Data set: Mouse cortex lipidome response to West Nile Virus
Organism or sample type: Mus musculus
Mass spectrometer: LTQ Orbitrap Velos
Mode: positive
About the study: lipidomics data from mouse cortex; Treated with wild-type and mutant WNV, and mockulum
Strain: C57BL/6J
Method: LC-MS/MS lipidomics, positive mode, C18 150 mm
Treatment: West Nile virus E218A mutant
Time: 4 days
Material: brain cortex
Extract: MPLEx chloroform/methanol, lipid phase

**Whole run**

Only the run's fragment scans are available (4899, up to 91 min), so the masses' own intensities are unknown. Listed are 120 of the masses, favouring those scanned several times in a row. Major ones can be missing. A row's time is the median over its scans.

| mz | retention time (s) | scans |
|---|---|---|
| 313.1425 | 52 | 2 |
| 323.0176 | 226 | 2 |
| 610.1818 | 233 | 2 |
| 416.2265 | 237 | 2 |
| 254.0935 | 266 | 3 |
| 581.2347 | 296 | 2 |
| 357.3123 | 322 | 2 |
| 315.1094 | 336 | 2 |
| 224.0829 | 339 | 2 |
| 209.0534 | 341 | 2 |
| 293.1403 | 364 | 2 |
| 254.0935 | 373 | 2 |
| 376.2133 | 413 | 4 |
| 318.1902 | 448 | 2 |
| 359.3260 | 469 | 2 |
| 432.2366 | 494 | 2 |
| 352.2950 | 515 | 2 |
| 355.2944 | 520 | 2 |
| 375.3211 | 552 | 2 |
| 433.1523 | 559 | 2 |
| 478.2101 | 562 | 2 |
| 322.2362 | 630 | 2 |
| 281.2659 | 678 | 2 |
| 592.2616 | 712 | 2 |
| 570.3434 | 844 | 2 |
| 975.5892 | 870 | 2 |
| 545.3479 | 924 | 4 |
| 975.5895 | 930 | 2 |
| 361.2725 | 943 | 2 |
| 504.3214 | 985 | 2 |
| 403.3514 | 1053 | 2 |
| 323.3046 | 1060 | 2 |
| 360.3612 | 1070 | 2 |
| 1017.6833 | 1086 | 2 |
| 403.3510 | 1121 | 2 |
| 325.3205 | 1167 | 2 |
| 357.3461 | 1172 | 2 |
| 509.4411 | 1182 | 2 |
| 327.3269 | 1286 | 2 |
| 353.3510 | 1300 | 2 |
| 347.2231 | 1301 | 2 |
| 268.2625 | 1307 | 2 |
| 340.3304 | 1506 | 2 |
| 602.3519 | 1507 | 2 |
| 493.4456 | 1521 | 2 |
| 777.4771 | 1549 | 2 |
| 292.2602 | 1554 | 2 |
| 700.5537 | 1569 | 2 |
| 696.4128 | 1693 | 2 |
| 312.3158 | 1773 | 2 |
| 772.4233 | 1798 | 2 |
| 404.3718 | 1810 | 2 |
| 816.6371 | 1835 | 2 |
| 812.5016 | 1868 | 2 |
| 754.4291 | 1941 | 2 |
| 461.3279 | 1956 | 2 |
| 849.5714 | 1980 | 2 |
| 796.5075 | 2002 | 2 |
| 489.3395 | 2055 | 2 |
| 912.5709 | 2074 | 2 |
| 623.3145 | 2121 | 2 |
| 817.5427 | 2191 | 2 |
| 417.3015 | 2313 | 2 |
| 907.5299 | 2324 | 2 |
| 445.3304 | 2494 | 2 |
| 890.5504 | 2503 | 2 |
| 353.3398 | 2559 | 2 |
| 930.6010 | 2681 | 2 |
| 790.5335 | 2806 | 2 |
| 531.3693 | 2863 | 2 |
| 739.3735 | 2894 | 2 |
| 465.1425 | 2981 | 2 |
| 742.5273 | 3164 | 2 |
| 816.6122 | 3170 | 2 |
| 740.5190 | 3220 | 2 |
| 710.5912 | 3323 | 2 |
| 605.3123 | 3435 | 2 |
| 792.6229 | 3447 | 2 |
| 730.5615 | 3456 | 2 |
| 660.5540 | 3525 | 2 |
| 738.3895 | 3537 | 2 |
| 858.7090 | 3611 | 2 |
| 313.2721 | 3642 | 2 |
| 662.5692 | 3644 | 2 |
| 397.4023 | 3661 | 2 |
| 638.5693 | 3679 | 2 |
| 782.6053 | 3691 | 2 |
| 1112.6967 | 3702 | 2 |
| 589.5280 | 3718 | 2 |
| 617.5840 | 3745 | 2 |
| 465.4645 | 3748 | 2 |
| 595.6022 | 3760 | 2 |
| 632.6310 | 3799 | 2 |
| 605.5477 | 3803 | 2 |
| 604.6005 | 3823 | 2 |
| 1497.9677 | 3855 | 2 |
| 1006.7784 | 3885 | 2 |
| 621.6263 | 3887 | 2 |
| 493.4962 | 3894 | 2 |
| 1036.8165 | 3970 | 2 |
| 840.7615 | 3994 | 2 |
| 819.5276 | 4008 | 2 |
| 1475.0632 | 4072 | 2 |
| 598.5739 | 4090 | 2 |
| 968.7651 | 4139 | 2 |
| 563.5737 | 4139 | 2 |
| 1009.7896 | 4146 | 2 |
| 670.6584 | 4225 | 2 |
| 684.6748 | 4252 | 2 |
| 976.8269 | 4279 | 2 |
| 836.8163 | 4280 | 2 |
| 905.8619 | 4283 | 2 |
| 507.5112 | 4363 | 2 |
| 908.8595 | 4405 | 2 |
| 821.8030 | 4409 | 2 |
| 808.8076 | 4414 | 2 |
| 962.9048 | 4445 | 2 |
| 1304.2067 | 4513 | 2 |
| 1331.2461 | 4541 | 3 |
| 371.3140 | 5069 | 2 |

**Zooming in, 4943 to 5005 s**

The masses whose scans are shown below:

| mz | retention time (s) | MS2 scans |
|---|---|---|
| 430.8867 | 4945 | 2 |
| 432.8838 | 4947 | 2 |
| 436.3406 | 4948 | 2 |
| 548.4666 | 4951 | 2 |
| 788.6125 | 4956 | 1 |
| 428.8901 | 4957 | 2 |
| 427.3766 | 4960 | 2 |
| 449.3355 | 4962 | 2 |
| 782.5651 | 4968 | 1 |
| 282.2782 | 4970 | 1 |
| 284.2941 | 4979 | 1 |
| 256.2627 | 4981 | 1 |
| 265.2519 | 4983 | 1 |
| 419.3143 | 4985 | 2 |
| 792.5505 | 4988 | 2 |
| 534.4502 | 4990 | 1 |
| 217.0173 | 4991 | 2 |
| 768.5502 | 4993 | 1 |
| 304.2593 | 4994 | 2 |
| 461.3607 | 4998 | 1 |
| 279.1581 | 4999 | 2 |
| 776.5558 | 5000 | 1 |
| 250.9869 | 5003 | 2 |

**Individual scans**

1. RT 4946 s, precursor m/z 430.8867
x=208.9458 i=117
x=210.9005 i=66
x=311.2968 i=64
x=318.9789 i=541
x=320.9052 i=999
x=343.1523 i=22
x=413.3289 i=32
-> Likely inorganic or metal-containing ion. Confidence 0.80.

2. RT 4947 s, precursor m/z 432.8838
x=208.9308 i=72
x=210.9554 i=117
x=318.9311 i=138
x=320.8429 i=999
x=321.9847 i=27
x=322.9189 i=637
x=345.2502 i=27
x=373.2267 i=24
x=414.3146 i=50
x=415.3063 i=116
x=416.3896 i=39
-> Likely inorganic or metal-containing ion. Confidence 0.80.

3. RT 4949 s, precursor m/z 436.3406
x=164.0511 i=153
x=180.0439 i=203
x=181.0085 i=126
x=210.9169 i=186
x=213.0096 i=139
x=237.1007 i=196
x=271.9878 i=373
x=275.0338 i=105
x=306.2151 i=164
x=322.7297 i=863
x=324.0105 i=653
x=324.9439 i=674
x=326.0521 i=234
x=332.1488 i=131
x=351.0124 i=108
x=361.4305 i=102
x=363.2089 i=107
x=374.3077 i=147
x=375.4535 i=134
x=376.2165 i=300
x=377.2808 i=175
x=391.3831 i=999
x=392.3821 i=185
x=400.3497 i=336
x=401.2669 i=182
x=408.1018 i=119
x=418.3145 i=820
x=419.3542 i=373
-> Best ion formula, uncertain: C26H46NO4+. Much of the strong signal is not assigned to this ion.

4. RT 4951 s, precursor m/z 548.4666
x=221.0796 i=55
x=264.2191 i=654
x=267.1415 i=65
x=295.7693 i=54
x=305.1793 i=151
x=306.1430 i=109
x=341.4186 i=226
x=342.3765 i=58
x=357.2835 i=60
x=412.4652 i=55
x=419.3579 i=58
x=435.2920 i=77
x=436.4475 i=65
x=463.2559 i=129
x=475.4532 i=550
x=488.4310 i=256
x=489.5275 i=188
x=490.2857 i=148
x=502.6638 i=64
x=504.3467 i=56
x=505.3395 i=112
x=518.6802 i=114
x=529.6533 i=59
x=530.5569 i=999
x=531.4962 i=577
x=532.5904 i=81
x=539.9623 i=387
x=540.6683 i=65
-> Best ion formula, uncertain: C34H62NO4+. A better scan would help confirm this. Much of the strong signal is not assigned to this ion.

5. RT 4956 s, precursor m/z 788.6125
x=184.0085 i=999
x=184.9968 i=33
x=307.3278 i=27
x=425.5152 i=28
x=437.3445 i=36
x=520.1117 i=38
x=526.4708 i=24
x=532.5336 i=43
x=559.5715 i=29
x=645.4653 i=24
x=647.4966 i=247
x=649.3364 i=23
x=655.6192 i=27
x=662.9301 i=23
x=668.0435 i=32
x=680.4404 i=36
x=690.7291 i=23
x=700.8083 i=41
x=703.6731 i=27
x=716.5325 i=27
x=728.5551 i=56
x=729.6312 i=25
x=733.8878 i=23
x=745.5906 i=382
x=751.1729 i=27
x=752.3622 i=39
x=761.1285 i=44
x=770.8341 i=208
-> Best ion formula, uncertain: C44H87NO8P+.

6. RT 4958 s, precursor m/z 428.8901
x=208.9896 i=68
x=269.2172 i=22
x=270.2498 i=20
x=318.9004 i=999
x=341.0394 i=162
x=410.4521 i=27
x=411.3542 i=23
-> Likely inorganic or metal-containing ion. A better scan would help confirm this. Confidence 0.78.

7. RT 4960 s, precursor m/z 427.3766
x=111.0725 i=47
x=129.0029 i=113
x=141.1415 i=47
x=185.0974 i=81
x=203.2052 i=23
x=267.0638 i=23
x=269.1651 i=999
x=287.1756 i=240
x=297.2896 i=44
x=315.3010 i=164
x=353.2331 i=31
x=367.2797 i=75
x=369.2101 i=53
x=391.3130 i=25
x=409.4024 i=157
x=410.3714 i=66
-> The ion is C26H51O4+. A better scan would help confirm this. Much of the strong signal is not assigned to this ion.

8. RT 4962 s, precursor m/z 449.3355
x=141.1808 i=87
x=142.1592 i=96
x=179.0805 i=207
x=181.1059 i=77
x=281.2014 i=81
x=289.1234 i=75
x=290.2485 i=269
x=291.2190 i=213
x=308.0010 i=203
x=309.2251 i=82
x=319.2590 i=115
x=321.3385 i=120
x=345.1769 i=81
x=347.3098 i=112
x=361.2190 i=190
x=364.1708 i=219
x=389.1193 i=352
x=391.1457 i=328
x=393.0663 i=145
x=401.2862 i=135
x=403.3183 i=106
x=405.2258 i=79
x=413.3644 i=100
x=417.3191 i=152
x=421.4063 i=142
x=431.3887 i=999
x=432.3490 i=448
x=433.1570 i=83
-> Best ion formula, uncertain: C26H45N2O4+. A better scan would help confirm this.

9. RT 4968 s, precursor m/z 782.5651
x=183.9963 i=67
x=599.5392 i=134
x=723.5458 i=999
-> The ion is C42H82NNaO8P+. A better scan would help confirm this. Much of the strong signal is not assigned to this ion.

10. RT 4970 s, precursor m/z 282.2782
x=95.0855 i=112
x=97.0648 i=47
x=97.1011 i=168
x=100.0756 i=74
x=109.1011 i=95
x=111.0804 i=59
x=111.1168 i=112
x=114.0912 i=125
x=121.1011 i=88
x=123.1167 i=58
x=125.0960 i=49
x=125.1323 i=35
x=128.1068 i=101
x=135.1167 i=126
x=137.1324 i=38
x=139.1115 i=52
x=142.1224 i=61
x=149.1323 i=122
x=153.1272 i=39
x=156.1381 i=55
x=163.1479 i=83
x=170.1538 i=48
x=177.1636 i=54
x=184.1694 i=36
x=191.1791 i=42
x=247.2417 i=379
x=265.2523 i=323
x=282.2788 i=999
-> A weak lead: FA 18:1 amide, C18H35NO, [M+H]+. Confidence 0.51.
Peaks:
  95.0855 C7H11+
  97.0648 C6H9O+
  97.1011 C7H13+
  100.0756 C5H10NO+
  109.1011 C8H13+
  111.0804 C7H11O+
  111.1168 C8H15+
  114.0912 C6H12NO+
  121.1011 C9H13+
  123.1167 C9H15+
  125.0960 C8H13O+
  125.1323 C9H17+
  128.1068 C7H14NO+
  135.1167 C10H15+
  137.1324 C10H17+
  139.1115 C9H15O+
  142.1224 C8H16NO+
  149.1323 C11H17+
  153.1272 C10H17O+
  156.1381 C9H18NO+
  170.1538 C10H20NO+
  184.1694 C11H22NO+ (loss of C7H14)
  247.2417 C18H31+ (loss of H2O + NH3)
  265.2523 C18H33O+ (loss of NH3)
  282.2788 C18H36NO+ precursor

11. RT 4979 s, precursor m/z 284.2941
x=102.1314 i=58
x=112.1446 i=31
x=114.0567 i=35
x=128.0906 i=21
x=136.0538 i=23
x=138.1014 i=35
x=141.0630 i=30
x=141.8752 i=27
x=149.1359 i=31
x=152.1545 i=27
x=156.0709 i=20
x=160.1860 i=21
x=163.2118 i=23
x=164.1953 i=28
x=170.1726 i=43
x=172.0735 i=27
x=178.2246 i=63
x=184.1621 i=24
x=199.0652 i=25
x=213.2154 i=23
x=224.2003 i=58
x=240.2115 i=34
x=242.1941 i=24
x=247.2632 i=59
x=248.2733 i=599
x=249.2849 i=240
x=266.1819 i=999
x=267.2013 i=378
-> Best ion formula, uncertain: C18H38NO+.

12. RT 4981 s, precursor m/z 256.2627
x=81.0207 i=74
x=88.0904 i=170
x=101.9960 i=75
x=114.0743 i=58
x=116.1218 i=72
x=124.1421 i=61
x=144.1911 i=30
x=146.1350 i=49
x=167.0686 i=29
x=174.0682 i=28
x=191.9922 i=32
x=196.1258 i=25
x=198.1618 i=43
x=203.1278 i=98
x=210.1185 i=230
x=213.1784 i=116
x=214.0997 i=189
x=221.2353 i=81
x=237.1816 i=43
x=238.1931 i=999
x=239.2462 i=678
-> Best ion formula, uncertain: C16H34NO+. A better scan would help confirm this.

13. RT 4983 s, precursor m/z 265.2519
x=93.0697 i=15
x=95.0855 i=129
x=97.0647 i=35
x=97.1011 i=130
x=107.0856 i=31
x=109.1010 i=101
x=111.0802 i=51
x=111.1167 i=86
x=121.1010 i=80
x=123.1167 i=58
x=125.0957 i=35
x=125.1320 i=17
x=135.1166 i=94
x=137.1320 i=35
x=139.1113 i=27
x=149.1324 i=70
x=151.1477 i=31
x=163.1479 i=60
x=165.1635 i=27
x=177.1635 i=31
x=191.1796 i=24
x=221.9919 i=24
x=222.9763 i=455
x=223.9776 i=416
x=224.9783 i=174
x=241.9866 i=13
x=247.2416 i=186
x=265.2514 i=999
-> The ion is C18H33O+.

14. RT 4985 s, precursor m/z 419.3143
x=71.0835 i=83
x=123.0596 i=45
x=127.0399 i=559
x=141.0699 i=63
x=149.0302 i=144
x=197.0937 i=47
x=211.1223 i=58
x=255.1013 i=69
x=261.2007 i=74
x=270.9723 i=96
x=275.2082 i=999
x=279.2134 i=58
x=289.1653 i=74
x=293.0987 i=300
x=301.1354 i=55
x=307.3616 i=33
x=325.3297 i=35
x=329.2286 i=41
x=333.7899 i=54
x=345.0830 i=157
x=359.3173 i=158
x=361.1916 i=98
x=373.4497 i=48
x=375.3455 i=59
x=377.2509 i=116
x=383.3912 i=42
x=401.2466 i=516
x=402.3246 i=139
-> Best ion formula, uncertain: C26H43O4+. Much of the strong signal is not assigned to this ion.

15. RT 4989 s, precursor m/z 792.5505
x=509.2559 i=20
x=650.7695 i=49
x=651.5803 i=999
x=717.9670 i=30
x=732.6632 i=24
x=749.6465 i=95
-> Best ion formula, uncertain: C45H79NO8P+.

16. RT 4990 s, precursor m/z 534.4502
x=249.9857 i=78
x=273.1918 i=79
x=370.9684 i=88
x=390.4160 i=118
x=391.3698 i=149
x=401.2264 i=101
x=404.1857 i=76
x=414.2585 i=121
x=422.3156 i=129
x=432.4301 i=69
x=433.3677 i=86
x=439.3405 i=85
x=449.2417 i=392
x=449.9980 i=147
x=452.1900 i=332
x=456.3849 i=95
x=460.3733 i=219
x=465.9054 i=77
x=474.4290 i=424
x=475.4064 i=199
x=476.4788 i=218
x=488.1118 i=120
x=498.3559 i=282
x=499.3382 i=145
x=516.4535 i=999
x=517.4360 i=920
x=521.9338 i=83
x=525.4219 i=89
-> Best ion formula, uncertain: C33H60NO4+.

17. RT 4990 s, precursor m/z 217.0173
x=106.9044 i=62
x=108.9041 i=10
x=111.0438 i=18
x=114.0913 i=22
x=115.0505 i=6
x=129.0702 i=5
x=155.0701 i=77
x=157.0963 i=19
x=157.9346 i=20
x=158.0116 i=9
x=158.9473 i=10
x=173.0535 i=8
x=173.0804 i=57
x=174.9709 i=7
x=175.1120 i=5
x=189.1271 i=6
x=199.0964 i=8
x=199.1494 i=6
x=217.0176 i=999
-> By mass alone: 111.0438 C6H7O2+.

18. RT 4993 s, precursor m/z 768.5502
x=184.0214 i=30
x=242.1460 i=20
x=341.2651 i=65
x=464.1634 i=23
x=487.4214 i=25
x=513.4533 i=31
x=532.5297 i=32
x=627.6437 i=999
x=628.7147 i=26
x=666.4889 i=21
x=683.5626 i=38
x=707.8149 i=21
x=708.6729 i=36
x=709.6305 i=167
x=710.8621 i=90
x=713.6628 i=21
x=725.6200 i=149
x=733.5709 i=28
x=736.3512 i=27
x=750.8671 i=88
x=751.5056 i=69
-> Best ion formula, uncertain: C43H79NO8P+. A better scan would help confirm this. Much of the strong signal is not assigned to this ion.

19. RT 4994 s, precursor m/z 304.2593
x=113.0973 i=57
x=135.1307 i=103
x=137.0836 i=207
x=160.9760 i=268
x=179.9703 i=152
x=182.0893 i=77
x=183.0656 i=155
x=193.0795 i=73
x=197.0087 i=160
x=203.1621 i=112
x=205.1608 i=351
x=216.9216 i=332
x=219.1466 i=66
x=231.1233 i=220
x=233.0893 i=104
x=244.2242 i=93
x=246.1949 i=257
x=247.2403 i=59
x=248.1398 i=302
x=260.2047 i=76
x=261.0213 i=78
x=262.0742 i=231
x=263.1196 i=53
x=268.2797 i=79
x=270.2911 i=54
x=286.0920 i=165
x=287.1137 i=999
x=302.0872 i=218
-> The ion is C18H35NNaO+. This ion alone may not settle the call.

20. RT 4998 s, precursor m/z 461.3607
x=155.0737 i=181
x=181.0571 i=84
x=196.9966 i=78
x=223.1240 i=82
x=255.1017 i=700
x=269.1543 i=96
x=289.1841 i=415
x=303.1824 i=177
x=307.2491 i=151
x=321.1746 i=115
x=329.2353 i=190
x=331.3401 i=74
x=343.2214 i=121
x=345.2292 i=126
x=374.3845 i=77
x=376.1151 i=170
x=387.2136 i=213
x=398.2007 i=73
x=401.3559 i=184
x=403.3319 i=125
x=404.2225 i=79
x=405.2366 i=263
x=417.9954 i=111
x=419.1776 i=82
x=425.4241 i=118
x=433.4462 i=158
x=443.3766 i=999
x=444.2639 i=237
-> Best ion formula, uncertain: C29H49O4+. A better scan would help confirm this.

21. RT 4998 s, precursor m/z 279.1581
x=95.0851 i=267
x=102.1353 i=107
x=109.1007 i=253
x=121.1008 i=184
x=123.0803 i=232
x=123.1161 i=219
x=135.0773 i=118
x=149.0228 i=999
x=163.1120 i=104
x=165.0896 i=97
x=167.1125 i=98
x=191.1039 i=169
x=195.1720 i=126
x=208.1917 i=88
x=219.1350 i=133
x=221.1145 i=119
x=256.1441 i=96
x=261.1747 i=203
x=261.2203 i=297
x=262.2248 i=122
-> Ion C16H23O4+, likely [M+H]+ of C16H22O4; structure open. Confidence 0.81. Class: Benzene and substituted derivatives.
Peaks:
  95.0851 C7H11+
  109.1007 C8H13+
  121.1008 C9H13+
  123.0803 C8H11O+
  123.1161 C9H15+
  149.0228 C8H5O3+
  163.1120 C11H15O+
Chance of each structure for C16H22O4 [M+H]+:
  9% Dibutyl phthalate, CCCCOC(=O)c1ccccc1C(=O)OCCCC
  4% Diisobutyl phthalate, CC(C)COC(=O)c1ccccc1C(=O)OCC(C)C
  3% Octyl hydrogen phthalate, CCCCCCCCOC(=O)c1ccccc1C(=O)O
  84% none of these

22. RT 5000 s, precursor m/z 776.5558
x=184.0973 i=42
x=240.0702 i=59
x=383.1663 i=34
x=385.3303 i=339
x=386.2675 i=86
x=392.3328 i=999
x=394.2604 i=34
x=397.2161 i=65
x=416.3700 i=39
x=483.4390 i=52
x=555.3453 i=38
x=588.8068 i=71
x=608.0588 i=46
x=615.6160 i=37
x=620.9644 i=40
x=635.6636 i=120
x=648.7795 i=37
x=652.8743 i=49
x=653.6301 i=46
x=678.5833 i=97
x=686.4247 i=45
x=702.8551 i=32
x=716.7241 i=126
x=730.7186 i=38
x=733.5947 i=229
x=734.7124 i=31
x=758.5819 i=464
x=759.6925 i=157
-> Best ion formula, uncertain: C45H79NO7P+. A better scan would help confirm this.

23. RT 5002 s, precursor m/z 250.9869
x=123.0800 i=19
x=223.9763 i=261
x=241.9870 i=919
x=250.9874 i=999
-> Likely inorganic or metal-containing ion. Confidence 0.80.

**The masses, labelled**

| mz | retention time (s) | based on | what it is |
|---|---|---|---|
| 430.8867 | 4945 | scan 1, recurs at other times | probably an inorganic or metal-containing ion (perhaps background, or a peak's tail) |
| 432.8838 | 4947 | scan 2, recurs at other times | probably an inorganic or metal-containing ion (perhaps background, or a peak's tail) |
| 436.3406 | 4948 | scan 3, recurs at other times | tentatively C26H46NO4+ (the spectrum may be mixed) (perhaps background, or a peak's tail) |
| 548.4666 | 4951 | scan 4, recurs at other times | tentatively C34H62NO4+ (the spectrum may be mixed) (perhaps background, or a peak's tail) |
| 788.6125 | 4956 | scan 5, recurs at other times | tentatively C44H87NO8P+ (perhaps background, or a peak's tail) |
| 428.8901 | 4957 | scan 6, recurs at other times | probably an inorganic or metal-containing ion (perhaps background, or a peak's tail) |
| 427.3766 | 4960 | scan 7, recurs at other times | probably C26H51O4+ (the spectrum may be mixed) (perhaps background, or a peak's tail) |
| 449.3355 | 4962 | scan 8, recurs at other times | tentatively C26H45N2O4+ (perhaps background, or a peak's tail) |
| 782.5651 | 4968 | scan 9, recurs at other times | probably C42H82NNaO8P+ (the spectrum may be mixed) (perhaps background, or a peak's tail) |
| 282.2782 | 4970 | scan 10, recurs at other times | tentatively FA 18:1 amide, C18H35NO [M+H]+, usually a lab contaminant (perhaps background, or a peak's tail) |
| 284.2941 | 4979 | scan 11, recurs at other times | tentatively C18H38NO+ (perhaps background, or a peak's tail) |
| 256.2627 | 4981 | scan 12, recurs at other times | tentatively C16H34NO+ (perhaps background, or a peak's tail) |
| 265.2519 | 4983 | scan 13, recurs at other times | probably C18H33O+ (perhaps background, or a peak's tail) |
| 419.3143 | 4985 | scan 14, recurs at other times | tentatively C26H43O4+ (the spectrum may be mixed) (perhaps background, or a peak's tail) |
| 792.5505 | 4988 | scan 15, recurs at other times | tentatively C45H79NO8P+ (perhaps background, or a peak's tail) |
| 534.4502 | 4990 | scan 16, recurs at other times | tentatively C33H60NO4+ (perhaps background, or a peak's tail) |
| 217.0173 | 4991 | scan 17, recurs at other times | unassigned (perhaps background, or a peak's tail) |
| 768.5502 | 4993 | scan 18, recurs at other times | tentatively C43H79NO8P+ (the spectrum may be mixed) (perhaps background, or a peak's tail) |
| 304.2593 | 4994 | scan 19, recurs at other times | probably C18H35NNaO+ (perhaps background, or a peak's tail) |
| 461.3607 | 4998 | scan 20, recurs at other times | tentatively C29H49O4+ (perhaps background, or a peak's tail) |
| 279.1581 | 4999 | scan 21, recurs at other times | probably C16H22O4 [M+H]+ (perhaps background, or a peak's tail) |
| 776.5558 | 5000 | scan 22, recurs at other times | tentatively C45H79NO7P+ (perhaps background, or a peak's tail) |
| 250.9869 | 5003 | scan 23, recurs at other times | probably an inorganic or metal-containing ion (perhaps background, or a peak's tail) |